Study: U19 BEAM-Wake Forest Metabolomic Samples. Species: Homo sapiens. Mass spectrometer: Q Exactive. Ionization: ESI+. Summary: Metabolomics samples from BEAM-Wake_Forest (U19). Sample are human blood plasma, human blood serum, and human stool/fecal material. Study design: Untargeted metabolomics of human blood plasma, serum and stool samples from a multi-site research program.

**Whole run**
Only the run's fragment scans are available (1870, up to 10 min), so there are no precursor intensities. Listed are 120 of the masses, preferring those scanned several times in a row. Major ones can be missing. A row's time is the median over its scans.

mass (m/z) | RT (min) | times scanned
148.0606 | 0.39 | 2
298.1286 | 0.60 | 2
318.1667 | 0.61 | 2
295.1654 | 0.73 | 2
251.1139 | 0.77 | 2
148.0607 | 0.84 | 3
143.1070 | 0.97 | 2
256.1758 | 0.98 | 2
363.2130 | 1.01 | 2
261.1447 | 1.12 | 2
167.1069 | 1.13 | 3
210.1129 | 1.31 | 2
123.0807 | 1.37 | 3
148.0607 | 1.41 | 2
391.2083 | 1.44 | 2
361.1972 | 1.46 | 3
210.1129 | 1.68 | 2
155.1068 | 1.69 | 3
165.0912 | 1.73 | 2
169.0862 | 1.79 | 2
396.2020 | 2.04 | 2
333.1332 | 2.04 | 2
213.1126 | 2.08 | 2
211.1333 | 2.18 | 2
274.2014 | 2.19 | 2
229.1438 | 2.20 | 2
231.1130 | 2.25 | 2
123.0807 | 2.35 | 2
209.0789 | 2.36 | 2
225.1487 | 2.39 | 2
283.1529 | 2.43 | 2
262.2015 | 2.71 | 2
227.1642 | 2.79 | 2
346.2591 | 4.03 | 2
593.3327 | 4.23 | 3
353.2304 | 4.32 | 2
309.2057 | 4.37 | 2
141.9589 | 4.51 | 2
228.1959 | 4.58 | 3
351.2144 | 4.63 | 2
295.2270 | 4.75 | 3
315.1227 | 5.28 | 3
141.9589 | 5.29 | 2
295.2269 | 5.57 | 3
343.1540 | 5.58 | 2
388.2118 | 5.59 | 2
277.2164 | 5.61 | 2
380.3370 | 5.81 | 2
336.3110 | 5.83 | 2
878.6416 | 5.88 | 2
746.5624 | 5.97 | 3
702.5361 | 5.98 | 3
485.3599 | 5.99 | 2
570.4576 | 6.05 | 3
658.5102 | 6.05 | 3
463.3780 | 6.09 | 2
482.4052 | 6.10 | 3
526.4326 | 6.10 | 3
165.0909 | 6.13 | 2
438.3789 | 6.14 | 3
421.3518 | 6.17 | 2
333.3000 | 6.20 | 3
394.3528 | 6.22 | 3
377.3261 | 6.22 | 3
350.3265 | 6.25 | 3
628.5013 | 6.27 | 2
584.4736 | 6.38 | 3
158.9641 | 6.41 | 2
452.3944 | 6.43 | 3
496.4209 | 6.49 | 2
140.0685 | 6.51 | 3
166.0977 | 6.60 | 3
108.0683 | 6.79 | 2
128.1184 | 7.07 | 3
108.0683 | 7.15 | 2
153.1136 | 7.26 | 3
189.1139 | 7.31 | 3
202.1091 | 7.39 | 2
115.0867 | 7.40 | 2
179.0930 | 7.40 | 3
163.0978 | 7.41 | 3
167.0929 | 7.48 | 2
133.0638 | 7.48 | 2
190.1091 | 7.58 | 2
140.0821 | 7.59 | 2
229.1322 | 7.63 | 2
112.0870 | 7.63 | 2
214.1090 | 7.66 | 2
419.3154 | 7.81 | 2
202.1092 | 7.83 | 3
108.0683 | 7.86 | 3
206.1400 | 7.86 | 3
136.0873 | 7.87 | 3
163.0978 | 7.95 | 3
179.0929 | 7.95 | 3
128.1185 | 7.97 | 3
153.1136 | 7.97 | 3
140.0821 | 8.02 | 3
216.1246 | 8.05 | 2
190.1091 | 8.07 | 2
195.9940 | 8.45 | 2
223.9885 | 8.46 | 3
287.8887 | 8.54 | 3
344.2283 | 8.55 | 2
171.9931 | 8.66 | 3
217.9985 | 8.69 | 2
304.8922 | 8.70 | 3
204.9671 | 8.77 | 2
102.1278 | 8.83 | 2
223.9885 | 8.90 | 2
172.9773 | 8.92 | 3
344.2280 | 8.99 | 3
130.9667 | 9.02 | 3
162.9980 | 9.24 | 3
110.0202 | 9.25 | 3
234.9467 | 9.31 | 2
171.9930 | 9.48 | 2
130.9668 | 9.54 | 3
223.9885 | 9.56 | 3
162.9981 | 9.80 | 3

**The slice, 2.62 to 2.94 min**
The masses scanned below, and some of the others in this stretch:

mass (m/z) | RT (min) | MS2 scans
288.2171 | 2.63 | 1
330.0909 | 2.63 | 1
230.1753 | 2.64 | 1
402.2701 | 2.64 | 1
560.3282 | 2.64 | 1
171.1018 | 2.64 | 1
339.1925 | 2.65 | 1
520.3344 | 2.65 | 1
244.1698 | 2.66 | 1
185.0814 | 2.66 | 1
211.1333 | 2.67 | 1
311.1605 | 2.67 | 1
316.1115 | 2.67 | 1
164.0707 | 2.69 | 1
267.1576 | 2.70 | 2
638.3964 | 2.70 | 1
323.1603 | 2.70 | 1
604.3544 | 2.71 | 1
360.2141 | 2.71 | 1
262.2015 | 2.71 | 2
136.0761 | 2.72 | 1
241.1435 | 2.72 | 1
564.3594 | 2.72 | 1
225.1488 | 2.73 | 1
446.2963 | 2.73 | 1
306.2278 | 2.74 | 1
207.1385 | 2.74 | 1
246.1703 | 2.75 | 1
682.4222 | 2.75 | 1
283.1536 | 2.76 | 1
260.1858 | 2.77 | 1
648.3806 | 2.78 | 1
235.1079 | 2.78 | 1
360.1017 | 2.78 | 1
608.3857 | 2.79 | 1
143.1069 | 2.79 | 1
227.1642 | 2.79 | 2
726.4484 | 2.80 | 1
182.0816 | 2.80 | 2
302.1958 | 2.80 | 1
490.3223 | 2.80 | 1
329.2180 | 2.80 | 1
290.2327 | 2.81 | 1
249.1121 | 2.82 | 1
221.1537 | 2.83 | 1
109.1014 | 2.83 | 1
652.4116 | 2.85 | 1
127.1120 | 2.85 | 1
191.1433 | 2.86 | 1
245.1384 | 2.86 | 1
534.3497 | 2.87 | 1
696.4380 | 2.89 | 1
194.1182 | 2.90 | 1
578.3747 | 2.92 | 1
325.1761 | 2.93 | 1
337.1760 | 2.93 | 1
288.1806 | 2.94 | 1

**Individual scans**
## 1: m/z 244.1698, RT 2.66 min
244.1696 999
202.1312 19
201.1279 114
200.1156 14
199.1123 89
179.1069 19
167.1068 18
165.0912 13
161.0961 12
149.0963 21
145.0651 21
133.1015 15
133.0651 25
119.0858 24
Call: Losses from the precursor: C2H7N to 199.1123. Tentative formulas, best first: C16H22NO+ 0.64. Top candidate: [M+H]+ of C16H21NO. Assuming C16H22NO+: assigned ions: 201.1279 C14H17O+, 199.1123 C14H15O+, 161.0961 C11H13O+, 149.0963 C10H13O+, 145.0651 C10H9O+, 133.1015 C10H13+, 133.0651 C9H9O+, 119.0858 C9H11+. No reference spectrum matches.

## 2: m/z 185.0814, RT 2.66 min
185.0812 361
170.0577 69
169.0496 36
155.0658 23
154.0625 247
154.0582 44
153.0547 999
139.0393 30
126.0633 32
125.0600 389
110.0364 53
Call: Ion C9H13O4+, likely [M+H]+ of C9H12O4; structure open.
Assigned peaks: 125.0600 C7H9O2+ loss of C2H4O2; 153.0547 C8H9O3+ loss of CH4O; 154.0625 C8H10O3+•; 185.0812 C9H13O4+ precursor
Structure candidates for C9H12O4 [M+H]+, most likely first: 3,4,5-Trimethoxyphenol, COc1cc(O)cc(OC)c1OC: 0.28; 2,4,5-trimethoxyphenol, COc1cc(OC)c(OC)cc1O: 0.14; 2,4,6-Trimethoxyphenol, COc1cc(OC)c(O)c(OC)c1: 0.03; something else: 0.55

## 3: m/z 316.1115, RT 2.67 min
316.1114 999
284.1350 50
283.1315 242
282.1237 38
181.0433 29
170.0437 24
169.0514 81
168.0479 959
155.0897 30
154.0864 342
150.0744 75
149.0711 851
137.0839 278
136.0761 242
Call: Neutral formula C16H17N3O2S ([M+H]+); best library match Omeprazole 4-desmethylthioether, SMILES COc1ccc2[nH]c(SCc3[nH]cc(C)c(=O)c3C)nc2c1. Stereochemistry is not determined.
Assigned peaks: 136.0761 C8H10NO+; 137.0839 C8H11NO+•; 149.0711 C8H9N2O+; 168.0479 C8H10NOS+; 181.0433 C8H9N2OS+; 282.1237 C16H16N3O2+ loss of H2S; 283.1315 C16H17N3O2+•; 316.1114 C16H18N3O2S+ precursor

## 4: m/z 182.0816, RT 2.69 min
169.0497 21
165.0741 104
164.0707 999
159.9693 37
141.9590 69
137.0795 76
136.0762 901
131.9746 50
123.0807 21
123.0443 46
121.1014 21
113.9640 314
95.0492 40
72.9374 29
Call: Ion C9H12NO3+, likely [M+H]+ of C9H11NO3; structure open.
Assigned peaks: 95.0492 C6H7O+ loss of C3H5NO2; 123.0443 C7H7O2+ loss of C2H5NO; 136.0762 C8H10NO+ loss of CH2O2; 164.0707 C9H10NO2+ loss of H2O

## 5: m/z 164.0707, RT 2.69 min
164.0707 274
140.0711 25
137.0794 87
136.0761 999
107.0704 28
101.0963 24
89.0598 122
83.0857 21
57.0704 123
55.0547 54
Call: The ion is C9H10NO2+.
Assigned peaks: 55.0547 C4H7+; 136.0761 C8H10NO+ loss of CO; 164.0707 C9H10NO2+ precursor

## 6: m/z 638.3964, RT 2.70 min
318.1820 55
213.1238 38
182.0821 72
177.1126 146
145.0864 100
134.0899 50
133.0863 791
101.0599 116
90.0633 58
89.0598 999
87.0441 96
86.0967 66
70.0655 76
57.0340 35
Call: Ion C27H60NO15+, likely [M+NH4]+ of C27H56O15; structure open.
Assigned peaks: 87.0441 C4H7O2+; 89.0598 C4H9O2+; 101.0599 C5H9O2+; 133.0863 C6H13O3+; 145.0864 C7H13O3+; 177.1126 C8H17O4+; 182.0821 C9H12NO3+
Structure candidates for C27H56O15 [M+NH4]+, most likely first: OCCOCCOCCOCCOCCOCCOCCOCCOCCOCCOCCOCOCCOCCO: 0.11; OCCOCCOCCOCCOCCOCCOCC(O)COCCOCCOCCOCCOCCOCCO (in silico): 0.10; something else: 0.79

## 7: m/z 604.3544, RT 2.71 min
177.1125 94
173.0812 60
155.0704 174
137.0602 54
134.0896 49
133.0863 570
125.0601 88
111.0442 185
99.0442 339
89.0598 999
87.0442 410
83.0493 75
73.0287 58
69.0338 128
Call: Ion C26H54NO14+, likely [M+NH4]+ of C26H50O14; structure open.
Assigned peaks: 69.0338 C4H5O+; 73.0287 C3H5O2+; 83.0493 C5H7O+; 87.0442 C4H7O2+; 89.0598 C4H9O2+; 99.0442 C5H7O2+; 111.0442 C6H7O2+; 125.0601 C7H9O2+; 133.0863 C6H13O3+; 137.0602 C8H9O2+; 155.0704 C8H11O3+; 173.0812 C8H13O4+; 177.1125 C8H17O4+

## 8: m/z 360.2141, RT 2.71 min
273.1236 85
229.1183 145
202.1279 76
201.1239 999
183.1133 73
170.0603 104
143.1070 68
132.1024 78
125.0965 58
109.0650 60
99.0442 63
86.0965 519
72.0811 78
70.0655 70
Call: Ion C16H30N3O6+, likely [M+H]+ of C16H29N3O6; structure open.
Assigned peaks: 70.0655 C4H8N+; 72.0811 C4H10N+; 86.0965 C5H12N+; 99.0442 C5H7O2+; 109.0650 C7H9O+; 125.0965 C8H13O+; 132.1024 C6H14NO2+; 143.1070 C8H15O2+; 170.0603 C11H8NO+; 183.1133 C9H15N2O2+; 201.1239 C9H17N2O3+; 229.1183 C10H17N2O4+

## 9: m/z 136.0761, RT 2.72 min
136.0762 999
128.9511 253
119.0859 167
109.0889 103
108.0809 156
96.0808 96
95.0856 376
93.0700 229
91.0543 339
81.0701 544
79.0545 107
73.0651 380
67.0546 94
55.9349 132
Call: The ion is C8H10NO+.
Assigned peaks: 67.0546 C5H7+ loss of C3H3NO; 79.0545 C6H7+ loss of C2H3NO; 81.0701 C6H9+ loss of C2HNO; 91.0543 C7H7+ loss of CH3NO; 93.0700 C7H9+ loss of HNCO; 108.0809 C7H10N+ loss of CO; 136.0762 C8H10NO+ precursor

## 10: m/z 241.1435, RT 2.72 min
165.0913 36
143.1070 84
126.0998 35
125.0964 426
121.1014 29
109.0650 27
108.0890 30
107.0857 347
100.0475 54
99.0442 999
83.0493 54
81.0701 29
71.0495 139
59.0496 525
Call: Ion C13H21O4+, likely [M+H]+ of C13H20O4; structure open.
Assigned peaks: 59.0496 C3H7O+; 71.0495 C4H7O+; 83.0493 C5H7O+; 99.0442 C5H7O2+; 107.0857 C8H11+; 125.0964 C8H13O+; 143.1070 C8H15O2+ loss of C5H6O2
Structure candidates for C13H20O4 [M+H]+, most likely first: 6,6-dimethylundecane-2,5,7,10-tetrone, CC(=O)CCC(=O)C(C)(C)C(=O)CCC(C)=O (in silico): 0.13; tridecane-2,5,9,12-tetrone, CC(=O)CCC(=O)CCCC(=O)CCC(C)=O: 0.08; CC12CCC3(OO1)C(C)(C)CCC(=O)C3(C)O2: 0.03; something else: 0.76

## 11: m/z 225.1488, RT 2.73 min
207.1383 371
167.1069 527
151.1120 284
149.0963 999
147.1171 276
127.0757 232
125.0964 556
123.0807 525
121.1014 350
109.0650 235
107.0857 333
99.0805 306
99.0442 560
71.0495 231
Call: The ion is C13H21O3+.
Assigned peaks: 71.0495 C4H7O+; 99.0442 C5H7O2+; 99.0805 C6H11O+; 107.0857 C8H11+; 109.0650 C7H9O+; 121.1014 C9H13+; 123.0807 C8H11O+; 125.0964 C8H13O+; 127.0757 C7H11O2+ loss of C6H10O; 147.1171 C11H15+ loss of C2H6O3; 149.0963 C10H13O+ loss of C3H8O2; 151.1120 C10H15O+ loss of C3H6O2; 167.1069 C10H15O2+ loss of C3H6O; 207.1383 C13H19O2+ loss of H2O

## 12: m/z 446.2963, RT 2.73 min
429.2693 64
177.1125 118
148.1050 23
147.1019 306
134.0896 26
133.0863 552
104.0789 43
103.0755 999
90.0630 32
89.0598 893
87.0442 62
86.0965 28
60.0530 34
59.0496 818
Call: [M+NH4]+ of C19H40O10, probably nonaethylene glycol monomethyl ether, COCCOCCOCCOCCOCCOCCOCCOCCOCCO.
Assigned peaks: 59.0496 C3H7O+; 87.0442 C4H7O2+; 89.0598 C4H9O2+; 103.0755 C5H11O2+; 133.0863 C6H13O3+; 147.1019 C7H15O3+; 177.1125 C8H17O4+; 429.2693 C19H41O10+ loss of NH3
Structure candidates for C19H40O10 [M+NH4]+, most likely first: nonaethylene glycol monomethyl ether, COCCOCCOCCOCCOCCOCCOCCOCCOCCO: 0.74; something else: 0.26

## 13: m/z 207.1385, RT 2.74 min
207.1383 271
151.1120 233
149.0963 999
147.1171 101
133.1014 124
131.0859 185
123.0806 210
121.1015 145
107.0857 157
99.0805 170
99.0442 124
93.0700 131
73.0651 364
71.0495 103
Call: The ion is C13H19O2+. Possibly formed in the source.
Assigned peaks: 71.0495 C4H7O+; 73.0651 C4H9O+; 93.0700 C7H9+; 99.0442 C5H7O2+; 99.0805 C6H11O+; 107.0857 C8H11+; 121.1015 C9H13+ loss of C4H6O2; 123.0806 C8H11O+ loss of C5H8O; 131.0859 C10H11+ loss of C3H8O2; 133.1014 C10H13+ loss of C3H6O2; 147.1171 C11H15+ loss of C2H4O2; 149.0963 C10H13O+ loss of C3H6O; 151.1120 C10H15O+ loss of C3H4O; 207.1383 C13H19O2+ precursor

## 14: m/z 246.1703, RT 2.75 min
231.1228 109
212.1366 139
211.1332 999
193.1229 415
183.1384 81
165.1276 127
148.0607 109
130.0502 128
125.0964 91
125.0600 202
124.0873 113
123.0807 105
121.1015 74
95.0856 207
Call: Ion C12H24NO4+, likely [M+NH4]+ of C12H20O4; structure open.
Assigned peaks: 95.0856 C7H11+; 121.1015 C9H13+; 123.0807 C8H11O+; 125.0600 C7H9O2+; 125.0964 C8H13O+; 165.1276 C11H17O+; 183.1384 C11H19O2+ loss of CH5NO2; 193.1229 C12H17O2+ loss of 2 H2O + NH3; 211.1332 C12H19O3+ loss of H2O + NH3

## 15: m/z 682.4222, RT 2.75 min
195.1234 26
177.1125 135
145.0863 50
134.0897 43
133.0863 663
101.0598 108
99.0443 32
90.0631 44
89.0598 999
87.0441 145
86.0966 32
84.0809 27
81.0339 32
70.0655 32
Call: Ion C29H64NO16+, likely [M+NH4]+ of C29H60O16; structure open.
Assigned peaks: 87.0441 C4H7O2+; 89.0598 C4H9O2+; 101.0598 C5H9O2+; 133.0863 C6H13O3+; 145.0863 C7H13O3+; 177.1125 C8H17O4+
Structure candidates for C29H60O16 [M+NH4]+, most likely first: OCCOCCOCCOCCOCCOCCOCCOCC(O)COCCOCCOCCOCCOCCOCCO (in silico): 0.09; COC(O)COCCOCCOCCOCCOCCOCCOCCOCCOCCOCCOCCOCCOCCO: 0.05; OCCOCCOCCOCCOCCOCCOCC(O)CC(O)COCCOCCOCCOCCOCCOCCO (in silico): 0.03; something else: 0.83

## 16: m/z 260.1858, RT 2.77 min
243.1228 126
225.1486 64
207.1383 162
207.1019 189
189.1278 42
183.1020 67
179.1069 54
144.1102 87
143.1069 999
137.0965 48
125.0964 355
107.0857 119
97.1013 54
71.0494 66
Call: Ion C13H26NO4+, likely [M+NH4]+ of C13H22O4; structure open.
Assigned peaks: 71.0494 C4H7O+; 97.1013 C7H13+; 107.0857 C8H11+; 125.0964 C8H13O+; 137.0965 C9H13O+; 143.1069 C8H15O2+; 179.1069 C11H15O2+; 183.1020 C10H15O3+; 189.1278 C13H17O+; 207.1383 C13H19O2+ loss of 2 H2O + NH3; 225.1486 C13H21O3+ loss of H2O + NH3

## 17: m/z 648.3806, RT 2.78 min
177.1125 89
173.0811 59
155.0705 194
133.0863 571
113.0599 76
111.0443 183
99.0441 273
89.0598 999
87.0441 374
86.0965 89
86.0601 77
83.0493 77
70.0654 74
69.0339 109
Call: Ion C28H58NO15+, likely [M+NH4]+ of C28H54O15; structure open.
Assigned peaks: 69.0339 C4H5O+; 83.0493 C5H7O+; 87.0441 C4H7O2+; 89.0598 C4H9O2+; 99.0441 C5H7O2+; 111.0443 C6H7O2+; 113.0599 C6H9O2+; 133.0863 C6H13O3+; 155.0705 C8H11O3+; 173.0811 C8H13O4+; 177.1125 C8H17O4+
Structure candidates for C28H54O15 [M+NH4]+, most likely first: OCCOCCOCCOCCOCCOCCOC1COC2C(OCCOCCOCCOCCOCCO)COC12 (in silico): 0.14; something else: 0.86

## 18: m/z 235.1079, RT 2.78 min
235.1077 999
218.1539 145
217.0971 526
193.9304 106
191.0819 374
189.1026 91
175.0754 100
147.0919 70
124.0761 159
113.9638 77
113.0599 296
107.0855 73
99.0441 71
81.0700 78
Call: The ion is C12H15N2O3+.
Assigned peaks: 81.0700 C6H9+; 99.0441 C5H7O2+; 107.0855 C8H11+; 113.0599 C6H9O2+; 124.0761 C7H10NO+; 147.0919 C9H11N2+ loss of C3H4O3; 175.0754 C11H11O2+ loss of CH4N2O; 189.1026 C11H13N2O+ loss of CH2O2; 191.0819 C10H11N2O2+ loss of C2H4O; 217.0971 C12H13N2O2+ loss of H2O; 235.1077 C12H15N2O3+ precursor

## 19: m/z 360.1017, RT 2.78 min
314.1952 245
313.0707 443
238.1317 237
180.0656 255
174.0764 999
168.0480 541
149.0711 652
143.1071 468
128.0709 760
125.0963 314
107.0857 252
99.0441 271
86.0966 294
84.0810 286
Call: Tentative formulas, best first: C17H18N3O4S+ 0.85. Top candidate: [M+H]+ of C17H17N3O4S. Assuming C17H18N3O4S+: assigned ions: 180.0656 C9H10NO3+, 174.0764 C7H12NO4+, 168.0480 C8H10NOS+, 149.0711 C8H9N2O+, 128.0709 C6H10NO2+, 125.0963 C8H13O+, 107.0857 C8H11+, 99.0441 C5H7O2+, 86.0966 C5H12N+, 84.0810 C5H10N+. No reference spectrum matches.

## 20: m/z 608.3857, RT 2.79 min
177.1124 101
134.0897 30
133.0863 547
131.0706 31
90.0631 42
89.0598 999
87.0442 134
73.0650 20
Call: Tentative: HO-PEG13-OH (C26H54O14, [M+NH4]+), C(COCCOCCOCCOCCOCCOCCOCCOCCOCCOCCO)OCCOCCO, or a close isomer.
Assigned peaks: 73.0650 C4H9O+; 87.0442 C4H7O2+; 89.0598 C4H9O2+; 133.0863 C6H13O3+; 177.1124 C8H17O4+

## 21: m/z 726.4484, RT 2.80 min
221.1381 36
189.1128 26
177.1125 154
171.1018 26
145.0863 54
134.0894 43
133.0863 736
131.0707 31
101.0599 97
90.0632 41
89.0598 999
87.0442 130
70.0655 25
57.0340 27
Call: Ion C31H68NO17+, likely [M+NH4]+ of C31H64O17; structure open.
Assigned peaks: 87.0442 C4H7O2+; 89.0598 C4H9O2+; 101.0599 C5H9O2+; 133.0863 C6H13O3+; 145.0863 C7H13O3+; 177.1125 C8H17O4+
Structure candidates for C31H64O17 [M+NH4]+, most likely first: OCCOCCOCCOCCOCCOCCOCCOCC(O)COCCOCCOCCOCCOCCOCCOCCO (in silico): 0.07; OCCOCCOCCOCCOCCOCCOCCOCCOCC(O)COCCOCCOCCOCCOCCOCCO (in silico): 0.03; something else: 0.90

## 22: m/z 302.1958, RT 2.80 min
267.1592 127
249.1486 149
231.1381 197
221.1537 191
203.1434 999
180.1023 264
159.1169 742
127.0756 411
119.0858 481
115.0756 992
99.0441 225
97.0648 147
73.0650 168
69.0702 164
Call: Ion C15H28NO5+, likely [M+NH4]+ of C15H24O5; structure open.
Assigned peaks: 69.0702 C5H9+; 73.0650 C4H9O+; 97.0648 C6H9O+; 99.0441 C5H7O2+; 115.0756 C6H11O2+; 119.0858 C9H11+; 127.0756 C7H11O2+; 159.1169 C12H15+; 203.1434 C14H19O+; 221.1537 C14H21O2+; 231.1381 C15H19O2+; 249.1486 C15H21O3+ loss of 2 H2O + NH3; 267.1592 C15H23O4+ loss of H2O + NH3

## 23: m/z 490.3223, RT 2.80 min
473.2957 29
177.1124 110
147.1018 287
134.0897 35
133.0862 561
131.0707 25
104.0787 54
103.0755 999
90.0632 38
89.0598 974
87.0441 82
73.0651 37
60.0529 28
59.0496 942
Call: [M+NH4]+ of C21H44O11, probably COCCOCCOCCOCCOCCOCCOCCOCCOCCOCCO.
Assigned peaks: 59.0496 C3H7O+; 87.0441 C4H7O2+; 89.0598 C4H9O2+; 103.0755 C5H11O2+; 133.0862 C6H13O3+; 147.1018 C7H15O3+; 177.1124 C8H17O4+
Structure candidates for C21H44O11 [M+NH4]+, most likely first: COCCOCCOCCOCCOCCOCCOCCOCCOCCOCCO: 0.73; something else: 0.27

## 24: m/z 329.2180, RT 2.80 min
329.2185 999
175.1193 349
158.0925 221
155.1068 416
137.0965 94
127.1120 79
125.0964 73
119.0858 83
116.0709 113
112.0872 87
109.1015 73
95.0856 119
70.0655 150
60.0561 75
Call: Ion C15H29N4O4+, likely [M+H]+ of C15H28N4O4; structure open.
Assigned peaks: 70.0655 C4H8N+; 95.0856 C7H11+; 109.1015 C8H13+; 112.0872 C5H10N3+; 116.0709 C5H10NO2+; 119.0858 C9H11+; 125.0964 C8H13O+; 127.1120 C8H15O+; 137.0965 C9H13O+; 155.1068 C9H15O2+; 158.0925 C6H12N3O2+; 175.1193 C6H15N4O2+; 329.2185 C15H29N4O4+ precursor

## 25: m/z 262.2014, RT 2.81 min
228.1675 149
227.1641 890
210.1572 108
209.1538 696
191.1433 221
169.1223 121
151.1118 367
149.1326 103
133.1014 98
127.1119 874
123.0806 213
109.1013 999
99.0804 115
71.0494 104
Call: Ion C13H28NO4+, likely [M+NH4]+ of C13H24O4; structure open.
Assigned peaks: 71.0494 C4H7O+; 99.0804 C6H11O+; 109.1013 C8H13+; 123.0806 C8H11O+; 127.1119 C8H15O+; 133.1014 C10H13+; 149.1326 C11H17+; 151.1118 C10H15O+; 169.1223 C10H17O2+; 191.1433 C13H19O+; 209.1538 C13H21O2+ loss of 2 H2O + NH3; 227.1641 C13H23O3+ loss of H2O + NH3
Structure candidates for C13H24O4 [M+NH4]+, most likely first: CC(=O)CCC(O)C1(C)CCC(C(C)(C)O)O1: 0.11; something else: 0.89

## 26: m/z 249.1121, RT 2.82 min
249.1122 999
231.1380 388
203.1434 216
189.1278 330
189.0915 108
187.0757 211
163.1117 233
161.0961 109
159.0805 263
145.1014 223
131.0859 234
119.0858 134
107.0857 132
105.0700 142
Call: The ion is C14H17O4+.
Assigned peaks: 105.0700 C8H9+; 107.0857 C8H11+; 119.0858 C9H11+; 131.0859 C10H11+; 145.1014 C11H13+; 159.0805 C11H11O+ loss of C3H6O3; 161.0961 C11H13O+ loss of C3H4O3; 163.1117 C11H15O+ loss of C3H2O3; 187.0757 C12H11O2+ loss of C2H6O2; 189.0915 C12H13O2+ loss of C2H4O2; 249.1122 C14H17O4+ precursor

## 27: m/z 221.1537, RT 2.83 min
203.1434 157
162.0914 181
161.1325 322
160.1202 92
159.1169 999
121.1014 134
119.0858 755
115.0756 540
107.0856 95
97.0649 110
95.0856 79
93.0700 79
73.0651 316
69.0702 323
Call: The ion is C14H21O2+.
Assigned peaks: 69.0702 C5H9+; 73.0651 C4H9O+; 93.0700 C7H9+; 95.0856 C7H11+; 97.0649 C6H9O+; 107.0856 C8H11+; 115.0756 C6H11O2+; 119.0858 C9H11+; 121.1014 C9H13+; 159.1169 C12H15+ loss of C2H6O2; 161.1325 C12H17+ loss of C2H4O2; 203.1434 C14H19O+ loss of H2O

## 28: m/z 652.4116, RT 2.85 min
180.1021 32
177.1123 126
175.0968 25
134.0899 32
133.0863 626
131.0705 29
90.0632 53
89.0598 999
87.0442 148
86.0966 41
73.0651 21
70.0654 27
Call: Tentative: HO-PEG14-OH (C28H58O15, [M+NH4]+), OCCOCCOCCOCCOCCOCCOCCOCCOCCOCCOCCOCCOCCOCCO, or a close isomer.
Assigned peaks: 73.0651 C4H9O+; 87.0442 C4H7O2+; 89.0598 C4H9O2+; 131.0705 C6H11O3+; 133.0863 C6H13O3+; 175.0968 C8H15O4+; 177.1123 C8H17O4+

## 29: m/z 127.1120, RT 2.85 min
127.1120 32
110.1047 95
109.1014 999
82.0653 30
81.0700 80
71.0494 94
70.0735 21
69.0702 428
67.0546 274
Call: The ion is C8H15O+.
Assigned peaks: 67.0546 C5H7+ loss of C3H8O; 69.0702 C5H9+ loss of C3H6O; 71.0494 C4H7O+ loss of C4H8; 81.0700 C6H9+ loss of C2H6O; 109.1014 C8H13+ loss of H2O; 127.1120 C8H15O+ precursor

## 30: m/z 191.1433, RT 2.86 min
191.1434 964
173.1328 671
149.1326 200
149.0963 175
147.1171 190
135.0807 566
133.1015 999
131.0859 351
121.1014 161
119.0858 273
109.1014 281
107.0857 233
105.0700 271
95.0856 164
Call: The ion is C13H19O+.
Assigned peaks: 95.0856 C7H11+ loss of C6H8O; 105.0700 C8H9+ loss of C5H10O; 107.0857 C8H11+ loss of C5H8O; 109.1014 C8H13+ loss of C5H6O; 119.0858 C9H11+ loss of C4H8O; 121.1014 C9H13+ loss of C4H6O; 131.0859 C10H11+ loss of C3H8O; 133.1015 C10H13+ loss of C3H6O; 135.0807 C9H11O+ loss of C4H8; 147.1171 C11H15+ loss of C2H4O; 149.0963 C10H13O+ loss of C3H6; 149.1326 C11H17+ loss of C2H2O; 173.1328 C13H17+ loss of H2O; 191.1434 C13H19O+ precursor

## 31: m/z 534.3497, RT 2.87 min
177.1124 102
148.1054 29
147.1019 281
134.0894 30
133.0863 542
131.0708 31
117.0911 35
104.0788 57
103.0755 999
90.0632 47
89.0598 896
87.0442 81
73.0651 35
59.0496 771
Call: [M+NH4]+ of C23H48O12, probably COCCOCCOCCOCCOCCOCCOCCOCCOCCOCCOCCO.
Assigned peaks: 59.0496 C3H7O+; 87.0442 C4H7O2+; 89.0598 C4H9O2+; 103.0755 C5H11O2+; 133.0863 C6H13O3+; 147.1019 C7H15O3+; 177.1124 C8H17O4+
Structure candidates for C23H48O12 [M+NH4]+, most likely first: COCCOCCOCCOCCOCCOCCOCCOCCOCCOCCOCCO: 0.72; something else: 0.28

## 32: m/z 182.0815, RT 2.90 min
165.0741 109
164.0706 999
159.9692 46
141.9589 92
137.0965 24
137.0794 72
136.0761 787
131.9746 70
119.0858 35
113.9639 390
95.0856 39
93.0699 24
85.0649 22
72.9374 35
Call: Ion C9H12NO3+, likely [M+H]+ of C9H11NO3; structure open.
Assigned peaks: 136.0761 C8H10NO+ loss of CH2O2; 164.0706 C9H10NO2+ loss of H2O

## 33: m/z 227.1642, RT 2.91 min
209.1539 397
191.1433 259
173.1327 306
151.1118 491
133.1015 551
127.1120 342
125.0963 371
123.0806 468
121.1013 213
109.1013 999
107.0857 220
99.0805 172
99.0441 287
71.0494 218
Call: Comes out with scan 25, and together they fit one molecule, C13H24O4, as [M+NH4]+ there and [M+H-H2O]+ here. The ion is then C13H23O3+.
Assigned peaks: 71.0494 C4H7O+; 99.0441 C5H7O2+; 107.0857 C8H11+; 109.1013 C8H13+; 121.1013 C9H13+; 123.0806 C8H11O+; 127.1120 C8H15O+; 133.1015 C10H13+; 151.1118 C10H15O+ loss of C3H8O2; 173.1327 C13H17+ loss of 3 H2O; 191.1433 C13H19O+ loss of 2 H2O; 209.1539 C13H21O2+ loss of H2O

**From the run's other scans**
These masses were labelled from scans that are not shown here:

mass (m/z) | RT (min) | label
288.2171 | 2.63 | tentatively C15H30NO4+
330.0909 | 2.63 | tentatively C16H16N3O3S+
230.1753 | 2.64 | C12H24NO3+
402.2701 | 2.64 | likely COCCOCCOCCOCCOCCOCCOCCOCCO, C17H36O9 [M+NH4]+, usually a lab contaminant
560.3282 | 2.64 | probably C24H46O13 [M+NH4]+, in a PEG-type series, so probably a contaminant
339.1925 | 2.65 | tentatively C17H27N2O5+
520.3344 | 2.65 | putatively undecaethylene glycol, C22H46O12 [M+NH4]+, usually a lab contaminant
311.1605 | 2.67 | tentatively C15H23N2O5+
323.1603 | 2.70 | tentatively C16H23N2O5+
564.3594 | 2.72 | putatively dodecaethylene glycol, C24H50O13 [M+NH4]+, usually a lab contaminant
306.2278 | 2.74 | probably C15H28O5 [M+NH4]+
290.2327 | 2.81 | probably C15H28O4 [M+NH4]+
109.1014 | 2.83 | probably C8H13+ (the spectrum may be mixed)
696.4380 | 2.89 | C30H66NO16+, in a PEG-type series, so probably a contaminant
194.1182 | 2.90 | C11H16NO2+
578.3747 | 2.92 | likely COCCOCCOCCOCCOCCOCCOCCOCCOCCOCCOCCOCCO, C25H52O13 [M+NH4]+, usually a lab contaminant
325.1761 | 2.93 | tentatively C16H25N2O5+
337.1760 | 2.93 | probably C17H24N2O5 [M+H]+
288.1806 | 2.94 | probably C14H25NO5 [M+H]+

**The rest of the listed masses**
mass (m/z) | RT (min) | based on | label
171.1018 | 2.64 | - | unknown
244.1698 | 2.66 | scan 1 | unknown
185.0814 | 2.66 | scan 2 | probably C9H12O4 [M+H]+
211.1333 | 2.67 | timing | probably [M+H-H2O]+ of the molecule that gives 246.1703 (C12H20O4)
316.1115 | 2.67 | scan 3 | putatively Omeprazole 4-desmethylthioether, C16H17N3O2S [M+H]+
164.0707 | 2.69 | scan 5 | C9H10NO2+
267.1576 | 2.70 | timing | probably [M+Na]+ of the molecule that gives 262.2015 (C13H24O4)
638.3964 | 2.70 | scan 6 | probably C27H56O15 [M+NH4]+
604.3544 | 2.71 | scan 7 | probably C26H50O14 [M+NH4]+, in a PEG-type series, so probably a contaminant
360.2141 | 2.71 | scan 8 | probably C16H29N3O6 [M+H]+
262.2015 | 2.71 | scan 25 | probably C13H24O4 [M+NH4]+
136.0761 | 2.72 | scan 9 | C8H10NO+
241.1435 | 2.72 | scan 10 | probably C13H20O4 [M+H]+
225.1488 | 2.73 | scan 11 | C13H21O3+
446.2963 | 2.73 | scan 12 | likely nonaethylene glycol monomethyl ether, C19H40O10 [M+NH4]+, usually a lab contaminant
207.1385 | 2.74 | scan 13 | C13H19O2+
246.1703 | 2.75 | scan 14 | probably C12H20O4 [M+NH4]+
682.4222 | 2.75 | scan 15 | probably C29H60O16 [M+NH4]+
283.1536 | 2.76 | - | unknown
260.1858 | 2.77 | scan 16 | probably C13H22O4 [M+NH4]+
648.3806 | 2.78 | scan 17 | probably C28H54O15 [M+NH4]+, in a PEG-type series, so probably a contaminant
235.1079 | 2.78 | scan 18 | C12H15N2O3+
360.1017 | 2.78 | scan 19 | unknown
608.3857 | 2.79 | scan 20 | tentatively HO-PEG13-OH or an isomer, C26H54O14 [M+NH4]+, usually a lab contaminant
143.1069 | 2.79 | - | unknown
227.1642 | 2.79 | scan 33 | probably C13H22O3 [M+H]+
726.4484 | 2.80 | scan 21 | probably C31H64O17 [M+NH4]+
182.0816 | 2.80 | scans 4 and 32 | probably C9H11NO3 [M+H]+
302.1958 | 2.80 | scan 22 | probably C15H24O5 [M+NH4]+
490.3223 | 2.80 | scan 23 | likely COCCOCCOCCOCCOCCOCCOCCOCCOCCOCCO, C21H44O11 [M+NH4]+, usually a lab contaminant
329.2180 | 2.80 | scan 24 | probably C15H28N4O4 [M+H]+
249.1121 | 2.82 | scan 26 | C14H17O4+
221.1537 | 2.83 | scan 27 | C14H21O2+
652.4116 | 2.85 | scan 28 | tentatively HO-PEG14-OH or an isomer, C28H58O15 [M+NH4]+, usually a lab contaminant
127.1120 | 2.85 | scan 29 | C8H15O+
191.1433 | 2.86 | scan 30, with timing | probably [M+H-2H2O]+ of the molecule that gives 227.1642 (C13H22O3)
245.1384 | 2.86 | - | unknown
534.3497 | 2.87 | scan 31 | likely COCCOCCOCCOCCOCCOCCOCCOCCOCCOCCOCCO, C23H48O12 [M+NH4]+, usually a lab contaminant

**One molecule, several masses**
- At 2.71 min, 2 masses probably come from one molecule, C13H24O4: 262.2015 [M+NH4]+ and 267.1576 [M+Na]+.
- At 2.75 min, 2 masses probably come from one molecule, C12H20O4: 246.1703 [M+NH4]+ and 211.1333 [M+H-H2O]+.
- At 2.79 min, 2 masses probably come from one molecule, C13H22O3: 227.1642 [M+H]+ and 191.1433 [M+H-2H2O]+.